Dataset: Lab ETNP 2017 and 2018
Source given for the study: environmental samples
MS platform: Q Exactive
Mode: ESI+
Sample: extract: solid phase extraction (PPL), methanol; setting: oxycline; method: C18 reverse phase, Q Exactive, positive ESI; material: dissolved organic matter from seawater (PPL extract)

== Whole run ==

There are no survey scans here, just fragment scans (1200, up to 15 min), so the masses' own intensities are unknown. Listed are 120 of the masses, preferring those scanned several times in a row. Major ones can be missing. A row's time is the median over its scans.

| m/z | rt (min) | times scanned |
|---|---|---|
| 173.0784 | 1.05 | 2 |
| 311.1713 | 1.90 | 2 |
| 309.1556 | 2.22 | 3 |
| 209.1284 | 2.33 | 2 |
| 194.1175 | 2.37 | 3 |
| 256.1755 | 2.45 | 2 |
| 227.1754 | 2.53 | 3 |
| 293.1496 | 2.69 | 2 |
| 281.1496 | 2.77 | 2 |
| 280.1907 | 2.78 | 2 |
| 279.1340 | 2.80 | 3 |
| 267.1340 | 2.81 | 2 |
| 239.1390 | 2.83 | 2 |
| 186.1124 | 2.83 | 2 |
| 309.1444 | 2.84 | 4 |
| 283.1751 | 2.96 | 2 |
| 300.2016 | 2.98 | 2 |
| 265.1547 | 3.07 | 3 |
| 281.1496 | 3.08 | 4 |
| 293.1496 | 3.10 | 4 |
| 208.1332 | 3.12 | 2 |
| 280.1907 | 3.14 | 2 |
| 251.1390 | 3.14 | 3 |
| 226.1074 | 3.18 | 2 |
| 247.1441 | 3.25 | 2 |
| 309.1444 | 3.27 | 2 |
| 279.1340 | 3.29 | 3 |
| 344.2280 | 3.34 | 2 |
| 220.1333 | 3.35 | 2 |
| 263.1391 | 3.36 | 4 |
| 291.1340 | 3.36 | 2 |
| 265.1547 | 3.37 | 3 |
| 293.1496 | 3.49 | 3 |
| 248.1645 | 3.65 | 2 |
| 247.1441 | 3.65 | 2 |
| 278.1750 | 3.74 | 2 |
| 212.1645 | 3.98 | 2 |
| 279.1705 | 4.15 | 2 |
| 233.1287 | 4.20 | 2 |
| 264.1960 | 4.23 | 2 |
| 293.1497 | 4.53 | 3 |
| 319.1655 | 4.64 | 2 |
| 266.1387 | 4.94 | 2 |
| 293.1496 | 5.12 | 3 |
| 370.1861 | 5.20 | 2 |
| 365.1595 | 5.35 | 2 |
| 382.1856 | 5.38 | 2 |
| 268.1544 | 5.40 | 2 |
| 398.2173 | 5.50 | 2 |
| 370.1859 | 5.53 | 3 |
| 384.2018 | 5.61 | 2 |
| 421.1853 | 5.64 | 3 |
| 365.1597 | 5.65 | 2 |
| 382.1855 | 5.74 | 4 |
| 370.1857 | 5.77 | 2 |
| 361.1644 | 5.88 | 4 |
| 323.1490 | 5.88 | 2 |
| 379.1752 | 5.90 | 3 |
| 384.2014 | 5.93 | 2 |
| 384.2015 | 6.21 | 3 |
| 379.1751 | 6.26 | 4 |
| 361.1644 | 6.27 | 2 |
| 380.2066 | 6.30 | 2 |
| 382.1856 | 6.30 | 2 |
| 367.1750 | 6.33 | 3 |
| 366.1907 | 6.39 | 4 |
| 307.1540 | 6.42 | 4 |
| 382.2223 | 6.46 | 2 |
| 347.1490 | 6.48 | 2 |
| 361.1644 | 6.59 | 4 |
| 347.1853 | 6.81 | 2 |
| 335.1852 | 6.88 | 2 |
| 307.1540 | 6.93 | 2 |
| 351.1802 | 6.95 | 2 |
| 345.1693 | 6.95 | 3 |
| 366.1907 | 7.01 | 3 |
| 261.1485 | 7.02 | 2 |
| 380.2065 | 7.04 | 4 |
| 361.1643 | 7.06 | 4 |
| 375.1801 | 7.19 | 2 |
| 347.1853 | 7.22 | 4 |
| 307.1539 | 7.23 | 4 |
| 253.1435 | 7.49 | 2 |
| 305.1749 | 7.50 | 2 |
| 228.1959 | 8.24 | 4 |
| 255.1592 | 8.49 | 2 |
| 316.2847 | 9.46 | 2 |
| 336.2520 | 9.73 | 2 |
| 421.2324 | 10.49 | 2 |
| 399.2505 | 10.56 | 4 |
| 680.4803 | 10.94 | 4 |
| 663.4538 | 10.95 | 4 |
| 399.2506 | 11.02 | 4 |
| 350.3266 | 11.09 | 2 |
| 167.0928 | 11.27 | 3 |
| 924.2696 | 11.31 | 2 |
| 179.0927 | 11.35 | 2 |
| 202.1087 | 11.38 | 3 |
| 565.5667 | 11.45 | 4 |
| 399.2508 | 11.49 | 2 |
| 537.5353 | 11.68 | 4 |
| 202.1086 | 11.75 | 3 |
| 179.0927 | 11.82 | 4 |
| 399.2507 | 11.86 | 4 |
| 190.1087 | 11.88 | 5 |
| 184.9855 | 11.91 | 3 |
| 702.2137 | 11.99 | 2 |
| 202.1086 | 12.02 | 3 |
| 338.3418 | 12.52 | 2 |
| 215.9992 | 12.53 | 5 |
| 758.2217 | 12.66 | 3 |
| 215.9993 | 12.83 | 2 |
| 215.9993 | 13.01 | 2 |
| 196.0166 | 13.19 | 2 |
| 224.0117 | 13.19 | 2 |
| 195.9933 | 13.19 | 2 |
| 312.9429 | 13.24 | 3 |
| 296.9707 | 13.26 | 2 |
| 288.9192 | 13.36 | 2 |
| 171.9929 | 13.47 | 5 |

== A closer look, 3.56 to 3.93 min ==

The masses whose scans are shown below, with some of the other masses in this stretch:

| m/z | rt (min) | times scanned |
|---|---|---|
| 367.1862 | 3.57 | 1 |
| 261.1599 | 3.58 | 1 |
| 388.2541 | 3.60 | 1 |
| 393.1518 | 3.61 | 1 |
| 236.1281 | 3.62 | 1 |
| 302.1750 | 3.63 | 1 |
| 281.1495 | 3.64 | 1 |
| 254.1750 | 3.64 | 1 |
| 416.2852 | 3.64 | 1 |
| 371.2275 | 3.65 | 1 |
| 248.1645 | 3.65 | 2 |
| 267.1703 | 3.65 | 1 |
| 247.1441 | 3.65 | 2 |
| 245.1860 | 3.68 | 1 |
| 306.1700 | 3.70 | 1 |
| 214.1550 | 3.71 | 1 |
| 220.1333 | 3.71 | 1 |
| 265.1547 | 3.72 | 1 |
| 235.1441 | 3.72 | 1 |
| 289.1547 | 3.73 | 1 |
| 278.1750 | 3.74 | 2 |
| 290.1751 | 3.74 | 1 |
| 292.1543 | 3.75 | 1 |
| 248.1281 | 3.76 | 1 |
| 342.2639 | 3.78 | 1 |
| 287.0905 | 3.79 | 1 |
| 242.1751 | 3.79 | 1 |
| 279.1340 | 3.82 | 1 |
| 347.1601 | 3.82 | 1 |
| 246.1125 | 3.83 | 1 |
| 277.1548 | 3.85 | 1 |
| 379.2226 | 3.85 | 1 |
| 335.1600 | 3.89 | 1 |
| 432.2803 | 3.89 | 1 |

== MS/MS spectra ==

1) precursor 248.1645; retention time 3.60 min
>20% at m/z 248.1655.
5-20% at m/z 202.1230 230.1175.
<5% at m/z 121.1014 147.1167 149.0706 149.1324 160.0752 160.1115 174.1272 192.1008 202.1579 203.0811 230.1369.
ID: Mass differences fit C2H6O to 202.1230. Assigned product ions: 202.1230 C13H16NO+, 160.0752 C10H10NO+, 149.1324 C11H17+, 147.1167 C11H15+. The ion is C15H22NO2+.

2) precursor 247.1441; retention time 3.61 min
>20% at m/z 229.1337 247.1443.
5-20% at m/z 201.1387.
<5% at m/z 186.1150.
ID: Peaks explained: 229.1337 C14H17N2O+, 201.1387 C13H17N2+. The ion is C14H19N2O2+. Estimated probability 1.00.

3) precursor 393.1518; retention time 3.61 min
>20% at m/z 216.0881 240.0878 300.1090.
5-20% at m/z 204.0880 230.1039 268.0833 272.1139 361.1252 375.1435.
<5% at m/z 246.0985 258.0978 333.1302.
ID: Fragments: 300.1090 C14H14N5O3+, 240.0878 C12H10N5O+, 230.1039 C11H12N5O+, 216.0881 C10H10N5O+. [M+H]+ of C16H20N6O6; best candidate, uncertain: COC(=O)NC(C(=O)OC)C(O)Cc1c(C)nc2n(C)c3nc[nH]c3c(=O)n12. Estimated probability 0.67. Likely class: Carboxylic acids and derivatives.
Candidates for C16H20N6O6 [M+H]+, with the chance of each: COC(=O)NC(C(=O)OC)C(O)Cc1c(C)nc2n(C)c3nc[nH]c3c(=O)n12 (0.67); COC(=O)NC(CC(O)c1c(C)nc2n(C)c3nc[nH]c3c(=O)n12)C(=O)OC (in silico) (0.03); not listed (0.30)

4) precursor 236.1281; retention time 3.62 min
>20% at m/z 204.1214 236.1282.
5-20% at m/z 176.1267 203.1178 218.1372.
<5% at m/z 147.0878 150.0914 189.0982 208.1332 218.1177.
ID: The ion is C13H18NO3+. This scan alone may not settle the call. Some main peaks are unassigned, so the spectrum may be mixed.

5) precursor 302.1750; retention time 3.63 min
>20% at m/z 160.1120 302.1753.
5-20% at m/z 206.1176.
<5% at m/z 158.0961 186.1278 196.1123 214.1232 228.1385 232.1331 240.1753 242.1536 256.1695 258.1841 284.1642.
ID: Assigned ions: 206.1176 C12H16NO2+, 160.1120 C11H14N+. C18H24NO3+; most likely C18H23NO3 as [M+H]+. No structure assigned. Estimated probability 0.92. Likely class: Piperidines.

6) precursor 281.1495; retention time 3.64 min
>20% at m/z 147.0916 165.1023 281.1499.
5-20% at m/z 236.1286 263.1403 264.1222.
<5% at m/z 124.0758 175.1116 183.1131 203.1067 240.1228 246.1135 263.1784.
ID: Assigned product ions: 236.1286 C13H18NO3+, 165.1023 C9H13N2O+, 147.0916 C9H11N2+. Tentative composition C14H21N2O4+. Estimated probability 0.88.

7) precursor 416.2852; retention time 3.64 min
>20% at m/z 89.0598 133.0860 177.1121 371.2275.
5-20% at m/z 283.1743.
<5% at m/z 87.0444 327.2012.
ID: Mass differences fit C2H7N to 371.2275. Fragment formulas: 133.0860 C6H13O3+, 89.0598 C4H9O2+. C18H42NO9+; most likely C18H38O9 as [M+NH4]+. No structure assigned. Estimated probability 0.83.
Candidates for C18H38O9 [M+NH4]+, with the chance of each: 3,6,9,12,15,18,21,24-octaoxahexacosan-1-ol, CCOCCOCCOCCOCCOCCOCCOCCOCCO (0.41); not listed (0.59)

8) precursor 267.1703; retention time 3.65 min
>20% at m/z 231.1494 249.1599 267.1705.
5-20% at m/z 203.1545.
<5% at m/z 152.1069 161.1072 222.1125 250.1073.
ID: Peaks explained: 249.1599 C14H21N2O2+, 231.1494 C14H19N2O+, 203.1545 C13H19N2+, 152.1069 C9H14NO+. C14H23N2O3+; most likely C14H22N2O3 as [M+H]+. No structure assigned. Estimated probability 0.87.

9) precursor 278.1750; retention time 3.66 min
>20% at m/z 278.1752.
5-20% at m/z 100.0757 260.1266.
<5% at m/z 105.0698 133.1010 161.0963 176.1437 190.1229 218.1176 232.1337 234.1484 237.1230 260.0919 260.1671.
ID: Mass differences fit C2H6O to 232.1337. Fragments: 176.1437 C12H18N+, 161.0963 C11H13O+, 100.0757 C5H10NO+. C16H24NO3+; most likely C16H23NO3 as [M+H]+. No structure assigned. Estimated probability 0.80.

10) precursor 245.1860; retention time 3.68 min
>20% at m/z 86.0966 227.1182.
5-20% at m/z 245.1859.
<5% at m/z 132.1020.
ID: Fragment formulas: 132.1020 C6H14NO2+, 86.0966 C5H12N+. [M+H]+ of C12H24N2O3; a weak lead is Leucylleucine, CC(C)CC(N)C(=O)NC(CC(C)C)C(=O)O or something close to it. Estimated probability 0.52.

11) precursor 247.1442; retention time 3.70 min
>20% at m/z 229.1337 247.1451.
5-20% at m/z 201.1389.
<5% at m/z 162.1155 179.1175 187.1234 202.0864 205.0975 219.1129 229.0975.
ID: Fragments: 229.1337 C14H17N2O+, 205.0975 C11H13N2O2+, 201.1389 C13H17N2+, 187.1234 C12H15N2+. The ion is C14H19N2O2+. Estimated probability 1.00.

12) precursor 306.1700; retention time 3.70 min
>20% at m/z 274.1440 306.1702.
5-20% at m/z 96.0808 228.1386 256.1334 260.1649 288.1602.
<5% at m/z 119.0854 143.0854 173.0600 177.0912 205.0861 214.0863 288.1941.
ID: Assigned ions: 288.1602 C17H22NO3+, 274.1440 C16H20NO3+, 256.1334 C16H18NO2+, 96.0808 C6H10N+. C17H24NO4+; most likely C17H23NO4 as [M+H]+. No structure assigned. Estimated probability 0.88.

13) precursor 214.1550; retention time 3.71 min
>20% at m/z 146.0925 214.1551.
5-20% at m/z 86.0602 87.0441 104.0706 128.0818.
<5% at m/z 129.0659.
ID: Fragment formulas: 146.0925 C5H12N3O2+, 128.0818 C5H10N3O+, 104.0706 C4H10NO2+, 87.0441 C4H7O2+, 86.0602 C4H8NO+. C10H20N3O2+; most likely C10H19N3O2 as [M+H]+. No structure assigned. Estimated probability 0.99.
Candidates for C10H19N3O2 [M+H]+, with the chance of each: CC(C)=CCNC(N)=NCCCC(=O)O (0.21); N-(3-carboxypropyl)-N-(3-methyl-2-butenyl) guanidine, CC(C)=CCN(CCCC(=O)O)C(=N)N (0.10); CC(C)=CCOC(=O)CCCN=C(N)N (in silico) (0.06); not listed (0.63)

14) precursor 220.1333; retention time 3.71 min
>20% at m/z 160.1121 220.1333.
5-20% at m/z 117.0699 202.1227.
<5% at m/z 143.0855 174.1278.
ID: Peaks explained: 202.1227 C13H16NO+, 160.1121 C11H14N+, 117.0699 C9H9+. The ion is C13H18NO2+. Estimated probability 0.99.
Candidates for C13H17NO2 [M+H]+, with the chance of each: methyl (2S,5R)-5-benzylpyrrolidine-2-carboxylate, COC(=O)C1CCC(Cc2ccccc2)N1 (0.30); methyl 6-phenylpiperidine-2-carboxylate, COC(=O)C1CCCC(c2ccccc2)N1 (0.03); not listed (0.67)

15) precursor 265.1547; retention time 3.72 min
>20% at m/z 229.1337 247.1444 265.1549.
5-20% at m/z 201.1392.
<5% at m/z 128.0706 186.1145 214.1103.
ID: Peaks explained: 247.1444 C14H19N2O2+, 229.1337 C14H17N2O+. The ion is C14H21N2O3+. Estimated probability 0.99.

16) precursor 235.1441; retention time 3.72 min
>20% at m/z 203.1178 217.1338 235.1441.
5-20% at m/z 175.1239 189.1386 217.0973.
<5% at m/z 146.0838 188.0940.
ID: Assigned ions: 217.1338 C13H17N2O+, 203.1178 C12H15N2O+, 189.1386 C12H17N2+, 175.1239 C11H15N2+. C13H19N2O2+; most likely C13H18N2O2 as [M+H]+. No structure assigned. Estimated probability 0.72.

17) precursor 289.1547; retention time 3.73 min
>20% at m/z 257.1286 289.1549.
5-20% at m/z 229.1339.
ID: Mass differences fit CH4O to 257.1286, C2H4O2 to 229.1339. [M+H]+ of C16H20N2O3; best candidate, uncertain: COC(=O)c1ccc(C)cc1C1=NC(C)(C(C)C)C(=O)N1. Estimated probability 0.62.
Candidates for C16H20N2O3 [M+H]+, with the chance of each: COC(=O)c1ccc(C)cc1C1=NC(C)(C(C)C)C(=O)N1 (0.62); Imazamethabenz methyl (meta), COC(=O)c1cc(C)ccc1C1=NC(C)(C(C)C)C(=O)N1 (0.16); Rollipyrrole, C=CC1=C(C)C(=O)NC1(C=C1NC(=O)C(CC)=C1C)OC (0.06); CCC1=C(C)C(=O)NC1=Cc1[nH]c(C)c(C(=O)OC)c1C (0.04); not listed (0.12)

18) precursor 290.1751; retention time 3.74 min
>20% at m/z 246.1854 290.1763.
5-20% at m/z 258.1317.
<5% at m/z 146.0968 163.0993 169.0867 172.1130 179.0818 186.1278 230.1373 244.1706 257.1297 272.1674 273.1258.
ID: Peaks explained: 246.1854 C16H24NO+, 244.1706 C16H22NO+, 186.1278 C13H16N+, 169.0867 C9H13O3+, 146.0968 C10H12N+. The ion is C17H24NO3+. Estimated probability 0.98.

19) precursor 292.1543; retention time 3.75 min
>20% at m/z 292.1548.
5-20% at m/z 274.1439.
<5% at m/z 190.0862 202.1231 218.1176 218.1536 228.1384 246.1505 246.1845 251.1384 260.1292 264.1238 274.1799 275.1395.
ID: Fragment formulas: 274.1439 C16H20NO3+, 264.1238 C14H18NO4+, 218.1536 C14H20NO+, 218.1176 C13H16NO2+, 202.1231 C13H16NO+, 190.0862 C11H12NO2+. The ion is C16H22NO4+. Estimated probability 0.98.

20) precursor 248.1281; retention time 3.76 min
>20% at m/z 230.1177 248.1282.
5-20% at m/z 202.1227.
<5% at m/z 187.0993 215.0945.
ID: Fragments: 230.1177 C14H16NO2+, 202.1227 C13H16NO+. C14H18NO3+; most likely C14H17NO3 as [M+H]+. No structure assigned. Estimated probability 0.86.

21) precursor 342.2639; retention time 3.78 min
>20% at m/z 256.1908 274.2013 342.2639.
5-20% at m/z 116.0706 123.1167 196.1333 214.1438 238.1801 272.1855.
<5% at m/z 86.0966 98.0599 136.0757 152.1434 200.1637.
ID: Assigned product ions: 274.2013 C14H28NO4+, 256.1908 C14H26NO3+. Tentative composition C19H36NO4+. Estimated probability 0.82.

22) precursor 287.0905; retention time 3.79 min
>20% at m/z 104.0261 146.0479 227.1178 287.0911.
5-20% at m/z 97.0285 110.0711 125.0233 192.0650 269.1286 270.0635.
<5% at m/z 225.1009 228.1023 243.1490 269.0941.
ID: Mass differences fit NH3 to 270.0635. Ranked ion formulas (unconfirmed): C11H16ClN4O3+, score 0.56; C12H16KN4O2+, score 0.13. Top candidate: [M+H]+ of C11H15ClN4O3. If C11H16ClN4O3+: fragment formulas: 146.0479 C5H9ClN3+, 104.0261 C4H7ClN+.

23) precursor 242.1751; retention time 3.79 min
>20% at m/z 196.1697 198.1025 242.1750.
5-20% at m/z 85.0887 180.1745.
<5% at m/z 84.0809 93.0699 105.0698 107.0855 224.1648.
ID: Peaks explained: 196.1697 C12H22NO+, 180.1745 C12H22N+, 84.0809 C5H10N+. C13H24NO3+; most likely C13H23NO3 as [M+H]+. No structure assigned. Estimated probability 0.84.

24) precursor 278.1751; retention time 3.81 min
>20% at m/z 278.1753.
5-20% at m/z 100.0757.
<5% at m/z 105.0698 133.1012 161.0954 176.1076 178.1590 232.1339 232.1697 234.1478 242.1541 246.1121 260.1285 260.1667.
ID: Fragments: 242.1541 C16H20NO+, 178.1590 C12H20N+, 161.0954 C11H13O+, 133.1012 C10H13+, 105.0698 C8H9+, 100.0757 C5H10NO+. The ion is C16H24NO3+. Estimated probability 1.00.

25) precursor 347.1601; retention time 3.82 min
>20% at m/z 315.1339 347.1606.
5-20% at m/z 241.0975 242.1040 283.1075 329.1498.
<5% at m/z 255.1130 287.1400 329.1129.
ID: Mass differences fit CH4O to 315.1339. Fragments: 315.1339 C17H19N2O4+, 283.1075 C16H15N2O3+, 241.0975 C14H13N2O2+. [M+H]+ of C18H22N2O5; a weak lead is COc1cc(-c2nc3c(n2O)C(=O)CC(C)(C)C3)cc(OC)c1OC or something close to it. Estimated probability 0.52.

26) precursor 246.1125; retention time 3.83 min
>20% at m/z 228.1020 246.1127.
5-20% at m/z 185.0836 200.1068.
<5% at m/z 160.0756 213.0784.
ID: The ion is C14H16NO3+. Estimated probability 1.00.

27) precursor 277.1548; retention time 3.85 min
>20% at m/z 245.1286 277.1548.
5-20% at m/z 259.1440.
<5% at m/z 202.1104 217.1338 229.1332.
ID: Assigned product ions: 259.1440 C15H19N2O2+, 245.1286 C14H17N2O2+. Tentative composition C15H21N2O3+. Estimated probability 0.74.
Candidates for C15H20N2O3 [M+H]+, with the chance of each: COC12ONC(c3ccccc3O)C1N1CCC2CC1 (0.18); not listed (0.82)

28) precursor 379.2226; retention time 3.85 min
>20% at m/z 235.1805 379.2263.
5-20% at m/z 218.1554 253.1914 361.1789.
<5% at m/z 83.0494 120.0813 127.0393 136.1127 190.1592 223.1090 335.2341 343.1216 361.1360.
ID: Ranked ion formulas (unconfirmed): C20H31N2O5+, score 0.63. Top candidate: [M+H]+ of C20H30N2O5. If C20H31N2O5+: fragments: 253.1914 C14H25N2O2+, 235.1805 C14H23N2O+, 136.1127 C9H14N+, 120.0813 C8H10N+.

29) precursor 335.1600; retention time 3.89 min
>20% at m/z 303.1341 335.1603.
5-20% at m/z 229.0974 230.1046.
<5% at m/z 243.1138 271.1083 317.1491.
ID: Fragments: 303.1341 C16H19N2O4+, 271.1083 C15H15N2O3+, 229.0974 C13H13N2O2+. The ion is C17H23N2O5+. Estimated probability 0.90.

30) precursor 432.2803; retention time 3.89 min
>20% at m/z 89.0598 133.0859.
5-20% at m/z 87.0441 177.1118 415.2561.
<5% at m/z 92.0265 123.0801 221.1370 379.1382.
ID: Fragment formulas: 177.1118 C8H17O4+, 133.0859 C6H13O3+, 89.0598 C4H9O2+, 87.0441 C4H7O2+. Likely Nonaethylene glycol, OCCOCCOCCOCCOCCOCCOCCOCCOCCO (C18H38O10, [M+NH4]+). Estimated probability 0.87.
Candidates for C18H38O10 [M+NH4]+, with the chance of each: Nonaethylene glycol, OCCOCCOCCOCCOCCOCCOCCOCCOCCO (0.87); not listed (0.13)

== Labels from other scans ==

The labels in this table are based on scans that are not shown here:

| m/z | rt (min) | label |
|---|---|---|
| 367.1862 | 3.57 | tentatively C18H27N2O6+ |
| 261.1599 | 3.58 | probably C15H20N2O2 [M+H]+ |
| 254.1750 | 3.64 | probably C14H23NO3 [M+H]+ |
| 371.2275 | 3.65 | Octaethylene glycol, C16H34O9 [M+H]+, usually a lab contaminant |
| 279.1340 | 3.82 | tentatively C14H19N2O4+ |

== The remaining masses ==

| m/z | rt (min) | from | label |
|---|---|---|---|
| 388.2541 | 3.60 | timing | probably [M+NH4]+ of the molecule that gives 371.2275 (Octaethylene glycol), usually a lab contaminant |
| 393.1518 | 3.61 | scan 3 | tentatively COC(=O)NC(C(=O)OC)C(O)Cc1c(C)nc2n(C)c3nc[nH]c3c(=O)n12, C16H20N6O6 [M+H]+ |
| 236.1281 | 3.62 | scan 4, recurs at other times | probably C13H18NO3+ (the spectrum may be mixed) (perhaps background, or a peak's tail) |
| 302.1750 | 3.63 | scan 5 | probably C18H23NO3 [M+H]+ |
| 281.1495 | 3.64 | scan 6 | tentatively C14H21N2O4+ |
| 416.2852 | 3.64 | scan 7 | probably C18H38O9 [M+NH4]+ |
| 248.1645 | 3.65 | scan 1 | probably C15H22NO2+ |
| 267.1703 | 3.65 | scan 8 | probably C14H22N2O3 [M+H]+ |
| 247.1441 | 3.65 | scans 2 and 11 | C14H19N2O2+ |
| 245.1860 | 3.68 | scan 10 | tentatively Leucylleucine or an isomer, C12H24N2O3 [M+H]+ |
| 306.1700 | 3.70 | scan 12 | probably C17H23NO4 [M+H]+ |
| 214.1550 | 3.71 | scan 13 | probably C10H19N3O2 [M+H]+ |
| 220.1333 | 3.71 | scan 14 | C13H18NO2+ |
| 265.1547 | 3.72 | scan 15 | C14H21N2O3+ |
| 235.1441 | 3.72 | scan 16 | probably C13H18N2O2 [M+H]+ |
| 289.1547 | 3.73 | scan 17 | tentatively COC(=O)c1ccc(C)cc1C1=NC(C)(C(C)C)C(=O)N1, C16H20N2O3 [M+H]+ |
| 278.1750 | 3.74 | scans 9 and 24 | probably C16H23NO3 [M+H]+ |
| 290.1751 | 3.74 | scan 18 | C17H24NO3+ |
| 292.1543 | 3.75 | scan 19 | C16H22NO4+ |
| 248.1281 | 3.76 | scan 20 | probably C14H17NO3 [M+H]+ |
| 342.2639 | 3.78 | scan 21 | tentatively C19H36NO4+ |
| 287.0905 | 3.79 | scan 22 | no label |
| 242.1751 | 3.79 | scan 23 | probably C13H23NO3 [M+H]+ |
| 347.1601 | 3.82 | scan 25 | tentatively COc1cc(-c2nc3c(n2O)C(=O)CC(C)(C)C3)cc(OC)c1OC or an isomer, C18H22N2O5 [M+H]+ |
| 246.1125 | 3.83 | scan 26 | C14H16NO3+ |
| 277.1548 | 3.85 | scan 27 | tentatively C15H21N2O3+ |
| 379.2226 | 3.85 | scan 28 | no label |
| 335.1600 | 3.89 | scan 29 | C17H23N2O5+ |
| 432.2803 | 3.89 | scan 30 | likely Nonaethylene glycol, C18H38O10 [M+NH4]+, usually a lab contaminant |

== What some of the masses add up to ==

- At 3.65 min, 2 masses probably come from one molecule, Octaethylene glycol (C16H34O9), usually a lab contaminant: 371.2275 [M+H]+ and 388.2541 [M+NH4]+.